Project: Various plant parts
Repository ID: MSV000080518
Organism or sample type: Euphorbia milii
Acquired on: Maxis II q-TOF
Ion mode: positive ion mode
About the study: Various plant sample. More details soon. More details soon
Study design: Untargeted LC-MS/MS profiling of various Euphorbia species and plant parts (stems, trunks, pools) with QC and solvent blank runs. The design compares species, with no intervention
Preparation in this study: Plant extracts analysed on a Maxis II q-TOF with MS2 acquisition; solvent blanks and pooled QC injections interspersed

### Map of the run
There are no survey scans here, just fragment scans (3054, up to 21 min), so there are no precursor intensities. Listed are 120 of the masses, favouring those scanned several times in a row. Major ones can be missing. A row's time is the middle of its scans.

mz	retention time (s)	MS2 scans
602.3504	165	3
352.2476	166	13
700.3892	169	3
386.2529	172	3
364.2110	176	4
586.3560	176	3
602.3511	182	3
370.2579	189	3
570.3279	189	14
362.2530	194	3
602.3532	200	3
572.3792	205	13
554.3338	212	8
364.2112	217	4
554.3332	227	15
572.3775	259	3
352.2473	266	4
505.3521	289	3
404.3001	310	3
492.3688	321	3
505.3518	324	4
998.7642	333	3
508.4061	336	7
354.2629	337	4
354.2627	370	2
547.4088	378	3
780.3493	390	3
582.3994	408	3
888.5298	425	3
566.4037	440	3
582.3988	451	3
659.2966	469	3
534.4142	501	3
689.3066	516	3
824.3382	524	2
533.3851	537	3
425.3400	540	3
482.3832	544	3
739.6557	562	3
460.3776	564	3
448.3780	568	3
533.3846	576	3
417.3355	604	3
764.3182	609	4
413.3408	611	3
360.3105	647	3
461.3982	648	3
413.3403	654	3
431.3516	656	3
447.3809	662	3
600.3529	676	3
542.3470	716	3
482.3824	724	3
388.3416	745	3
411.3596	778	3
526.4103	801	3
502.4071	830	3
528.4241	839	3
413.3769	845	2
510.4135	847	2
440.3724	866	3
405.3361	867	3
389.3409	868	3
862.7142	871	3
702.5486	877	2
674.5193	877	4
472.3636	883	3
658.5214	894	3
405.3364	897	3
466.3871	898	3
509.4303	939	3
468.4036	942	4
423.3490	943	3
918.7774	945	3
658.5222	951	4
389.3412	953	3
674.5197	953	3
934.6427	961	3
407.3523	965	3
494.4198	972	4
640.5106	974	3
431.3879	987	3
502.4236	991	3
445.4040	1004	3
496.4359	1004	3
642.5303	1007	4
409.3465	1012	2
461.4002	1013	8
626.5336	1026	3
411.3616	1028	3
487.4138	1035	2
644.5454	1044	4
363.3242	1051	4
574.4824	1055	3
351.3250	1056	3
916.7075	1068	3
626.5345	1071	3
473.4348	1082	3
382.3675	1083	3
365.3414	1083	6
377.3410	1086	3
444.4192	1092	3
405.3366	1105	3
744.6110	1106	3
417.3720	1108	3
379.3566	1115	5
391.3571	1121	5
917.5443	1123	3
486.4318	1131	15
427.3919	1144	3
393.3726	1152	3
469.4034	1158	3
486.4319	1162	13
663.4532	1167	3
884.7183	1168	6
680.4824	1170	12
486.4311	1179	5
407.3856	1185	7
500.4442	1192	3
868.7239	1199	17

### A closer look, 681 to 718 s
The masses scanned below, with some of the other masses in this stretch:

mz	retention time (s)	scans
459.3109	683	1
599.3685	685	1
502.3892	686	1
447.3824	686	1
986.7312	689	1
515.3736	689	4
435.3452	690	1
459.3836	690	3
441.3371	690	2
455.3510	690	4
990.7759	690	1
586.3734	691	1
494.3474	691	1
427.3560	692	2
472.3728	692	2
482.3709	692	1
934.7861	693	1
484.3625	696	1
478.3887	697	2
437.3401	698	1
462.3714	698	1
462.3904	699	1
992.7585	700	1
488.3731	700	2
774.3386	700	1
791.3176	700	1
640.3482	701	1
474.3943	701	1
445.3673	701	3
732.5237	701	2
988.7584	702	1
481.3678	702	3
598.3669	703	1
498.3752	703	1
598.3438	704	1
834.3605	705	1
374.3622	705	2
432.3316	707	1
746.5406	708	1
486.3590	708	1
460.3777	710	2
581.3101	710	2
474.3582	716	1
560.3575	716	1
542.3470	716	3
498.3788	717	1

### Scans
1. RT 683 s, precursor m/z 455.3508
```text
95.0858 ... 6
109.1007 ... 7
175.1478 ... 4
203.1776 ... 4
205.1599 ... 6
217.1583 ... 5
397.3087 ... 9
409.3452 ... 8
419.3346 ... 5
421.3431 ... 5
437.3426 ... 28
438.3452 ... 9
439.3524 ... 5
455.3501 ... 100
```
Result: Composition C30H47O3+; not identified further. Confidence 0.98.
Peaks:
455.3501 = precursor
437.3426 = C30H45O2+
419.3346 = C30H43O+
409.3452 = C29H45O+
397.3087 = C27H41O2+
217.1583 = C15H21O+
205.1599 = C14H21O+
203.1776 = C15H23+
175.1478 = C13H19+
109.1007 = C8H13+
95.0858 = C7H11+

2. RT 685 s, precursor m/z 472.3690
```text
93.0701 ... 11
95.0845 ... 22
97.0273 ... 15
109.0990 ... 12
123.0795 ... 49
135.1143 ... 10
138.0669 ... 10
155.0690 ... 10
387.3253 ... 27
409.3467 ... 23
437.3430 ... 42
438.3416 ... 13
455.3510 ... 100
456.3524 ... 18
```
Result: Unassigned.

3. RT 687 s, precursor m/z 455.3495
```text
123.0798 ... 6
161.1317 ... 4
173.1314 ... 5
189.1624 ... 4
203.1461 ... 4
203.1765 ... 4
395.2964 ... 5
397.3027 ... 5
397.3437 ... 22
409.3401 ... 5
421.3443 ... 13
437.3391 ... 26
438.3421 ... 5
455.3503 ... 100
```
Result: Ion formula probably C30H47O3+. Confidence 0.82.
Peaks:
455.3503 = precursor
437.3391 = C30H45O2+
397.3437 = C28H45O+
395.2964 = C27H39O2+
189.1624 = C14H21+
173.1314 = C13H17+
123.0798 = C8H11O+

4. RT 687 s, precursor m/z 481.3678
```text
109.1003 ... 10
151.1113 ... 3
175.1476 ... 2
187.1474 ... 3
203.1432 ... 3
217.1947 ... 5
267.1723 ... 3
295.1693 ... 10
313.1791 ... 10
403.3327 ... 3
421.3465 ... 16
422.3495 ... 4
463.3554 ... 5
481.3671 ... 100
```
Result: Composition C32H49O3+; not identified further. Confidence 0.99.
Peaks:
481.3671 = precursor
463.3554 = C32H47O2+
421.3465 = C30H45O+
403.3327 = C30H43+
313.1791 = C20H25O3+
295.1693 = C20H23O2+
267.1723 = C19H23O+
217.1947 = C16H25+
203.1432 = C14H19O+
187.1474 = C14H19+
175.1476 = C13H19+
151.1113 = C10H15O+
109.1003 = C8H13+

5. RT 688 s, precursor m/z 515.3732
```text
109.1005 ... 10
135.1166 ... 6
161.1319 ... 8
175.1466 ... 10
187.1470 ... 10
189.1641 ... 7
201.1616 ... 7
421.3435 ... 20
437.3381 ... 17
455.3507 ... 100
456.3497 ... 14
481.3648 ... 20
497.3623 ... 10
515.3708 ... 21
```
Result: C32H51O5+; most likely C32H50O5 as [M+H]+. No structure assigned. Confidence 0.74.
Peaks:
515.3708 = precursor
497.3623 = C32H49O4+
455.3507 = C30H47O3+
437.3381 = C30H45O2+
421.3435 = C30H45O+
201.1616 = C15H21+
189.1641 = C14H21+
187.1470 = C14H19+
175.1466 = C13H19+
135.1166 = C10H15+
109.1005 = C8H13+

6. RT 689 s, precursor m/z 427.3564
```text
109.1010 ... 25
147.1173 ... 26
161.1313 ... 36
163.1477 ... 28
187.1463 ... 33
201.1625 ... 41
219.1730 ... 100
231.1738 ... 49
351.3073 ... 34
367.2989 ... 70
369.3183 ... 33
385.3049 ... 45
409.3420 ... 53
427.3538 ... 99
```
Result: Composition C29H47O2+; not identified further. Confidence 0.90.
Peaks:
427.3538 = precursor
409.3420 = C29H45O+
385.3049 = C26H41O2+
369.3183 = C26H41O+
367.2989 = C26H39O+
351.3073 = C26H39+
231.1738 = C16H23O+
219.1730 = C15H23O+
201.1625 = C15H21+
187.1463 = C14H19+
163.1477 = C12H19+
147.1173 = C11H15+
109.1010 = C8H13+

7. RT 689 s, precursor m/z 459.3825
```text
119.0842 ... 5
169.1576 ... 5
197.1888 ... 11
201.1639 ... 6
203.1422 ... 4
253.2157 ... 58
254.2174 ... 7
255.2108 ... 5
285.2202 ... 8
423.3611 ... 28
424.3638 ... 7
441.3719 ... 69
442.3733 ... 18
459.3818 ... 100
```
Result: Composition C30H51O3+; not identified further. Confidence 0.97.
Peaks:
459.3818 = precursor
441.3719 = C30H49O2+
423.3611 = C30H47O+
285.2202 = C20H29O+
255.2108 = C19H27+
253.2157 = C16H29O2+
203.1422 = C14H19O+
201.1639 = C15H21+
197.1888 = C13H25O+
169.1576 = C11H21O+
119.0842 = C9H11+

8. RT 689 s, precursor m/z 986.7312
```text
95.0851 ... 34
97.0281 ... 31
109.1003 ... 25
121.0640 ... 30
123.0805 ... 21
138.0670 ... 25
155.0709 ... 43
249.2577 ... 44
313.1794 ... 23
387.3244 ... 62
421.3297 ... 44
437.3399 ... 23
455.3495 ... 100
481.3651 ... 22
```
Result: Unknown.

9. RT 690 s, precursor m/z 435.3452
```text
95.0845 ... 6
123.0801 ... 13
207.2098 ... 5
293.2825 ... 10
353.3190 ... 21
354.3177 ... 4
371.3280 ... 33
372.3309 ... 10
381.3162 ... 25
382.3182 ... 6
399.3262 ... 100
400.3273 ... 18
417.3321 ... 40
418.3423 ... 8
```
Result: Ion formula probably C27H47O4+. Confidence 0.86.
Peaks:
417.3321 = C27H45O3+
399.3262 = C27H43O2+
381.3162 = C27H41O+
371.3280 = C26H43O+
353.3190 = C26H41+
293.2825 = C20H37O+
207.2098 = C15H27+
123.0801 = C8H11O+
95.0845 = C7H11+

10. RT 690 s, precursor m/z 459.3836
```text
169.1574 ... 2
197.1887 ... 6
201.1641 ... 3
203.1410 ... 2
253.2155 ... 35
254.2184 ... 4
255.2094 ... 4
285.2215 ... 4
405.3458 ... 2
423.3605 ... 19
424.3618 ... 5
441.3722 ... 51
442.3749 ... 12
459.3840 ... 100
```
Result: Composition C30H51O3+; not identified further. Confidence 0.97.
Peaks:
459.3840 = precursor
441.3722 = C30H49O2+
423.3605 = C30H47O+
285.2215 = C20H29O+
255.2094 = C19H27+
253.2155 = C16H29O2+
203.1410 = C14H19O+
201.1641 = C15H21+
197.1887 = C13H25O+
169.1574 = C11H21O+

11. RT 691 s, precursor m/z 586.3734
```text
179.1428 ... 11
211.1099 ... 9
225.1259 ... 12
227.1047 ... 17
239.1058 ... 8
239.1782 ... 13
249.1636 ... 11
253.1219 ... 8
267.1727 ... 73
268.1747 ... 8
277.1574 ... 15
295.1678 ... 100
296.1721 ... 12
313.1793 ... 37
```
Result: Candidate ion formulas, none certain: C34H52NO7+, score 0.23.

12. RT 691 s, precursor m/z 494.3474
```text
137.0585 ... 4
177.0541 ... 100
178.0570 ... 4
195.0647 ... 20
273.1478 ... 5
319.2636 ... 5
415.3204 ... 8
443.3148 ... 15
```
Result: Ion formula probably C28H48NO6+. Confidence 0.59.
Peaks:
415.3204 = C27H43O3+
319.2636 = C21H35O2+
195.0647 = C10H11O4+
177.0541 = C10H9O3+
137.0585 = C8H9O2+

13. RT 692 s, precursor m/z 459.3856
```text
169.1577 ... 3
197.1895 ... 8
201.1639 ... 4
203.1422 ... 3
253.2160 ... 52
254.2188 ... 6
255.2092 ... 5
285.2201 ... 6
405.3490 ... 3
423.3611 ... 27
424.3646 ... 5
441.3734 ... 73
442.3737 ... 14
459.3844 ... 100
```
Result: Composition C30H51O3+; not identified further. Confidence 0.97.
Peaks:
459.3844 = precursor
441.3734 = C30H49O2+
423.3611 = C30H47O+
405.3490 = C30H45+
285.2201 = C20H29O+
255.2092 = C19H27+
253.2160 = C16H29O2+
203.1422 = C14H19O+
201.1639 = C15H21+
197.1895 = C13H25O+
169.1577 = C11H21O+

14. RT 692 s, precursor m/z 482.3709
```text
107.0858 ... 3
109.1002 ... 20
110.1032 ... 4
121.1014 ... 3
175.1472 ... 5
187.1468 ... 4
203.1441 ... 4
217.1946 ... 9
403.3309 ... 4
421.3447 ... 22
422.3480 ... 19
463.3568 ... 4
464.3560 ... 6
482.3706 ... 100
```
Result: Ion formula probably C32H49O3+. The selected precursor is its M+1 isotope peak. Confidence 0.89.

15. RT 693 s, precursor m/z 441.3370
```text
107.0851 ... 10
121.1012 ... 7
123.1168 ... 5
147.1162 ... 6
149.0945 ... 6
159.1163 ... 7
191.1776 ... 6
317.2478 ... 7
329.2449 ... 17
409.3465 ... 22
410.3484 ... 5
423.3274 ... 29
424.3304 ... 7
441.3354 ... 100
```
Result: Ion formula probably C29H45O3+. Confidence 0.87.
Peaks:
441.3354 = precursor
423.3274 = C29H43O2+
329.2449 = C22H33O2+
317.2478 = C21H33O2+
191.1776 = C14H23+
159.1163 = C12H15+
149.0945 = C10H13O+
147.1162 = C11H15+
123.1168 = C9H15+
107.0851 = C8H11+

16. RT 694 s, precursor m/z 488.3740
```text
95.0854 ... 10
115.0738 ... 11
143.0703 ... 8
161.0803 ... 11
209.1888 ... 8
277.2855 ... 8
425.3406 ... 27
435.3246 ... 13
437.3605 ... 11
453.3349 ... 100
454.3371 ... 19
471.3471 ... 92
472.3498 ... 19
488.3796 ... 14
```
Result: C30H50NO4+; most likely C30H46O4 as [M+NH4]+. No structure assigned. Confidence 0.95.
Peaks:
471.3471 = C30H47O4+
453.3349 = C30H45O3+
435.3246 = C30H43O2+
425.3406 = C29H45O2+
277.2855 = C20H37+
209.1888 = C14H25O+
161.0803 = C7H13O4+
143.0703 = C7H11O3+
115.0738 = C6H11O2+
95.0854 = C7H11+
Structure candidates for C30H46O4 [M+NH4]+, most likely first:
Gypsogenin, CC1(C)CCC2(C(=O)O)CCC3(C)C(=CCC4C5(C)CCC(O)C(C)(C=O)C5CCC43C)C2C1, p=0.12
CC1C(=O)CCC2C3(C)CCC4(C)C5CC(C)(C(=O)O)CCC5(C)CCC4(C)C3CCC12C=O, p=0.04
Nigranoic acid, C=C(C)C1CCC2C3(C)CCC(C(C)CCC=C(C)C(=O)O)C3(C)CCC23CC13CCC(=O)O, p=0.03
not listed, p=0.81

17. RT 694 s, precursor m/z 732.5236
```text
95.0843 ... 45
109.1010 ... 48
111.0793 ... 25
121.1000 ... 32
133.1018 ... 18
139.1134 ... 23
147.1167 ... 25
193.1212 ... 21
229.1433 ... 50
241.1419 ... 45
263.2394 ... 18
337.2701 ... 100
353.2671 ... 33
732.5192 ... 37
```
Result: Unassigned.

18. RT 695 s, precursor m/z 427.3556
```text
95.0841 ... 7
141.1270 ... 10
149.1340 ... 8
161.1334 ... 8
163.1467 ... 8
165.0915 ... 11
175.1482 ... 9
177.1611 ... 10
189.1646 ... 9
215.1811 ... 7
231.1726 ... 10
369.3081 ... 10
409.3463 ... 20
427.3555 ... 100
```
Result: Ion formula probably C29H47O2+. Confidence 0.89.
Peaks:
427.3555 = precursor
409.3463 = C29H45O+
231.1726 = C16H23O+
215.1811 = C16H23+
189.1646 = C14H21+
175.1482 = C13H19+
165.0915 = C10H13O2+
163.1467 = C12H19+
141.1270 = C9H17O+
95.0841 = C7H11+

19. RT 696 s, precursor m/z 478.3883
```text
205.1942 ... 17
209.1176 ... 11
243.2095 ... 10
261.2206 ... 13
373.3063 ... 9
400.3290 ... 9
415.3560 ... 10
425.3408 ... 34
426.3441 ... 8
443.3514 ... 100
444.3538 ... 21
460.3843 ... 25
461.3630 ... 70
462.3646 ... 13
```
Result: Ion formula probably C29H52NO4+. Confidence 0.86.
Peaks:
461.3630 = C29H49O4+
443.3514 = C29H47O3+
425.3408 = C29H45O2+
415.3560 = C28H47O2+
373.3063 = C25H41O2+
261.2206 = C18H29O+
243.2095 = C18H27+
209.1176 = C12H17O3+
205.1942 = C15H25+

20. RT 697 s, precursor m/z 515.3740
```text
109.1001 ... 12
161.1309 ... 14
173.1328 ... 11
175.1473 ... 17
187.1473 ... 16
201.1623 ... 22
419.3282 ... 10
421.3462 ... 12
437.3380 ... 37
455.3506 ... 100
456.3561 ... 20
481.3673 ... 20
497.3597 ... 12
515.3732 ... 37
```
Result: Composition C32H51O5+; not identified further. Confidence 1.00.
Peaks:
515.3732 = precursor
497.3597 = C32H49O4+
455.3506 = C30H47O3+
437.3380 = C30H45O2+
421.3462 = C30H45O+
419.3282 = C30H43O+
201.1623 = C15H21+
187.1473 = C14H19+
175.1473 = C13H19+
173.1328 = C13H17+
109.1001 = C8H13+

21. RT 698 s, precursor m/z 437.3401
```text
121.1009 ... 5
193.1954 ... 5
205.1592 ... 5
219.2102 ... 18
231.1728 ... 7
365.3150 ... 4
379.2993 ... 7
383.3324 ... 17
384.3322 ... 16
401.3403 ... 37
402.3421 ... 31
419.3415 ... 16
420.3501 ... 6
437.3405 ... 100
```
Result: Composition C30H45O2+; not identified further. A better scan would help confirm this.

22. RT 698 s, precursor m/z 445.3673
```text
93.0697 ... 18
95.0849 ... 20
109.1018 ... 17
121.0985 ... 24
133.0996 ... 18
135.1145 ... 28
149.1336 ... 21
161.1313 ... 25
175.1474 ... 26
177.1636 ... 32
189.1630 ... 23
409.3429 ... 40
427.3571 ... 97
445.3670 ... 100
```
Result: Level 3: related to the [M+H-H2O]+ ion of 5beta-Cholestane-3alpha,7alpha,26-triol, CC(CO)CCCC(C)C1CCC2C3C(O)CC4CC(O)CCC4(C)C3CCC12C, with +C2H2O (+42.0106 Da). (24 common, 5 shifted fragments) That gives C29H49O3+. The link is tentative.
Peaks:
445.3670 = precursor
427.3571 = C29H47O2+
409.3429 = C29H45O+
189.1630 = C14H21+
177.1636 = C13H21+
175.1474 = C13H19+
109.1018 = C8H13+
95.0849 = C7H11+

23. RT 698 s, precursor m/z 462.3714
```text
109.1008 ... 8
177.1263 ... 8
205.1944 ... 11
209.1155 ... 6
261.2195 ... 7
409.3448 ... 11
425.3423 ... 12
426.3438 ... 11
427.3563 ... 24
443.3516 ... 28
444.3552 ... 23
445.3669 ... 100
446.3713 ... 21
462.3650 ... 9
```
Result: Candidate ion formulas, none certain: C25H53NO4P+, score 0.29.

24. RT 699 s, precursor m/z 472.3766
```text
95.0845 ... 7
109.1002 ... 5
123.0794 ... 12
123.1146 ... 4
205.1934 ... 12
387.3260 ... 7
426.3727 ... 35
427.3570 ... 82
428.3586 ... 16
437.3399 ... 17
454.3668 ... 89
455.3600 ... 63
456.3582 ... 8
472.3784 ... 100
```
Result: Composition C30H50NO3+; not identified further. Confidence 1.00.
Peaks:
472.3784 = precursor
454.3668 = C30H48NO2+
437.3399 = C30H45O2+
427.3570 = C29H47O2+
426.3727 = C29H48NO+
387.3260 = C26H43O2+
205.1934 = C15H25+
123.0794 = C8H11O+
109.1002 = C8H13+
95.0845 = C7H11+

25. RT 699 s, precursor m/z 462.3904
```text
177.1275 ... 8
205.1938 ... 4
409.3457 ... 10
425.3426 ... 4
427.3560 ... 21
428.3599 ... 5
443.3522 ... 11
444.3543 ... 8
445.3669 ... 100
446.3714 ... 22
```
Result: C29H52NO3+; most likely C29H48O3 as [M+NH4]+. No structure assigned. Confidence 0.86.
Peaks:
445.3669 = C29H49O3+
427.3560 = C29H47O2+
409.3457 = C29H45O+
205.1938 = C15H25+
177.1275 = C12H17O+

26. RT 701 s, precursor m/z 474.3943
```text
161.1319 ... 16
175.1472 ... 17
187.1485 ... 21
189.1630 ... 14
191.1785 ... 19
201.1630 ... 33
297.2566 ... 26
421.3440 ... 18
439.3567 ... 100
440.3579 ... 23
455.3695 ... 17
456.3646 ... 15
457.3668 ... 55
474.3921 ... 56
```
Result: C30H52NO3+; most likely C30H48O3 as [M+NH4]+. No structure assigned. Confidence 0.94.
Peaks:
474.3921 = precursor
457.3668 = C30H49O3+
439.3567 = C30H47O2+
421.3440 = C30H45O+
297.2566 = C22H33+
201.1630 = C15H21+
191.1785 = C14H23+
189.1630 = C14H21+
187.1485 = C14H19+
175.1472 = C13H19+

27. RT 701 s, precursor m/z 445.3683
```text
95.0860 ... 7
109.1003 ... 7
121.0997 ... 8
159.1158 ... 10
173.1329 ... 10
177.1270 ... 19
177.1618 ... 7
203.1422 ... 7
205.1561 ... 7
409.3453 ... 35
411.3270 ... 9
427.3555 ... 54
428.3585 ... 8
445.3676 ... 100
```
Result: Composition C29H49O3+; not identified further. Confidence 0.94.
Peaks:
445.3676 = precursor
427.3555 = C29H47O2+
411.3270 = C28H43O2+
409.3453 = C29H45O+
205.1561 = C14H21O+
203.1422 = C14H19O+
177.1618 = C13H21+
177.1270 = C12H17O+
173.1329 = C13H17+
159.1158 = C12H15+
109.1003 = C8H13+
95.0860 = C7H11+

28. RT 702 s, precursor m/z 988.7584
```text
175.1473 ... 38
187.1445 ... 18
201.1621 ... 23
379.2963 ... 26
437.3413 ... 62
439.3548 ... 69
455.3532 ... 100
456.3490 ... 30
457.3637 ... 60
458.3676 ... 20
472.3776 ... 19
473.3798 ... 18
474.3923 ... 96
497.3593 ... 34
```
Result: Not annotated.

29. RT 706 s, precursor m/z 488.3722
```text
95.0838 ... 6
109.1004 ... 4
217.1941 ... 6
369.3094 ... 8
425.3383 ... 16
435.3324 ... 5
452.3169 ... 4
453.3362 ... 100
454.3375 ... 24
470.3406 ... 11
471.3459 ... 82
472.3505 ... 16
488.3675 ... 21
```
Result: C30H50NO4+; most likely C30H46O4 as [M+NH4]+. No structure assigned. Confidence 0.95.
Peaks:
488.3675 = precursor
471.3459 = C30H47O4+
453.3362 = C30H45O3+
425.3383 = C29H45O2+
217.1941 = C16H25+
109.1004 = C8H13+
95.0838 = C7H11+

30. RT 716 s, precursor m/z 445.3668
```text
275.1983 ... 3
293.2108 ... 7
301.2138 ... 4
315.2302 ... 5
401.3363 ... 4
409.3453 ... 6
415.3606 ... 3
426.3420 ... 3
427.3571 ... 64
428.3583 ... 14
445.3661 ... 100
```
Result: Composition C29H49O3+; not identified further. Confidence 0.94.
Peaks:
445.3661 = precursor
427.3571 = C29H47O2+
415.3606 = C28H47O2+
409.3453 = C29H45O+
401.3363 = C27H45O2+
315.2302 = C21H31O2+
301.2138 = C20H29O2+
293.2108 = C18H29O3+
275.1983 = C18H27O2+
Structure candidates for C29H48O3 [M+H]+, most likely first:
CC(C)CCCC(C)C1CCC2(C)C1(C)CCC13OC21CCC1C(C)OC(=O)CCC13C, p=0.08
CC(C)CCCC(C)C1CCC2C3CC=C4CC(O)(CC(=O)O)CCC4(C)C3CCC12C, p=0.04
CC(C)CCCC(C)C1CCC2C3CC4(OCCO4)C4CC(=O)CCC4(C)C3CCC12C, p=0.04
not listed, p=0.84

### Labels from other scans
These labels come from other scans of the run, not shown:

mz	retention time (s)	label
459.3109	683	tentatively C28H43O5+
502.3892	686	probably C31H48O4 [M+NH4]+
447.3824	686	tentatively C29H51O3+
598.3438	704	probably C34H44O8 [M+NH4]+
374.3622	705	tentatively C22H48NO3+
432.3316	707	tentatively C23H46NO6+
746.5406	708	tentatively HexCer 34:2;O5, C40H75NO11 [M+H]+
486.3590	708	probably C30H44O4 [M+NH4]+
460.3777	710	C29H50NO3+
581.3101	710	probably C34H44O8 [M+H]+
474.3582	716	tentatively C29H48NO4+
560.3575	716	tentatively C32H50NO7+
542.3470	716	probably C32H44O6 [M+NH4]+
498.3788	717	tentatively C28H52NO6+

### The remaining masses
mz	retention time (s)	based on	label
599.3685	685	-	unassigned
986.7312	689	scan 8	unassigned
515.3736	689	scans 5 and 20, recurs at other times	probably C32H50O5 [M+H]+ (perhaps background, or a peak's tail)
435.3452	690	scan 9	tentatively C27H47O4+
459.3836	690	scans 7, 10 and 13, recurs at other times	C30H51O3+ (perhaps background, or a peak's tail)
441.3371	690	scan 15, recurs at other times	tentatively C29H45O3+ (perhaps background, or a peak's tail)
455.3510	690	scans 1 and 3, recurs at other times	C30H47O3+ (perhaps background, or a peak's tail)
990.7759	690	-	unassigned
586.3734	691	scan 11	unassigned
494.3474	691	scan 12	tentatively C28H48NO6+
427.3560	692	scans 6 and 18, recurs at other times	C29H47O2+ (perhaps background, or a peak's tail)
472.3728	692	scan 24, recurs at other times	C30H50NO3+ (perhaps background, or a peak's tail)
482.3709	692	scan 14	perhaps an isotope peak of C32H49O3+
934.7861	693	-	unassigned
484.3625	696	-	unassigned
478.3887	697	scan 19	tentatively C29H52NO4+
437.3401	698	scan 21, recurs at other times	probably C30H45O2+ (perhaps background, or a peak's tail)
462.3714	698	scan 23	unassigned
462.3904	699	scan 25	probably C29H48O3 [M+NH4]+
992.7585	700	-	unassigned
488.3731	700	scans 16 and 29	probably C30H46O4 [M+NH4]+
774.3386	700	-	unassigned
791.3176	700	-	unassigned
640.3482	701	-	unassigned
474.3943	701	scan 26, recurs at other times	probably C30H48O3 [M+NH4]+ (perhaps background, or a peak's tail)
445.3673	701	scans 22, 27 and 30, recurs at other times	C29H49O3+ (perhaps background, or a peak's tail)
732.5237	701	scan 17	unassigned
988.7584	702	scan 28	unassigned
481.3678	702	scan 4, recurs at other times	C32H49O3+ (perhaps background, or a peak's tail)
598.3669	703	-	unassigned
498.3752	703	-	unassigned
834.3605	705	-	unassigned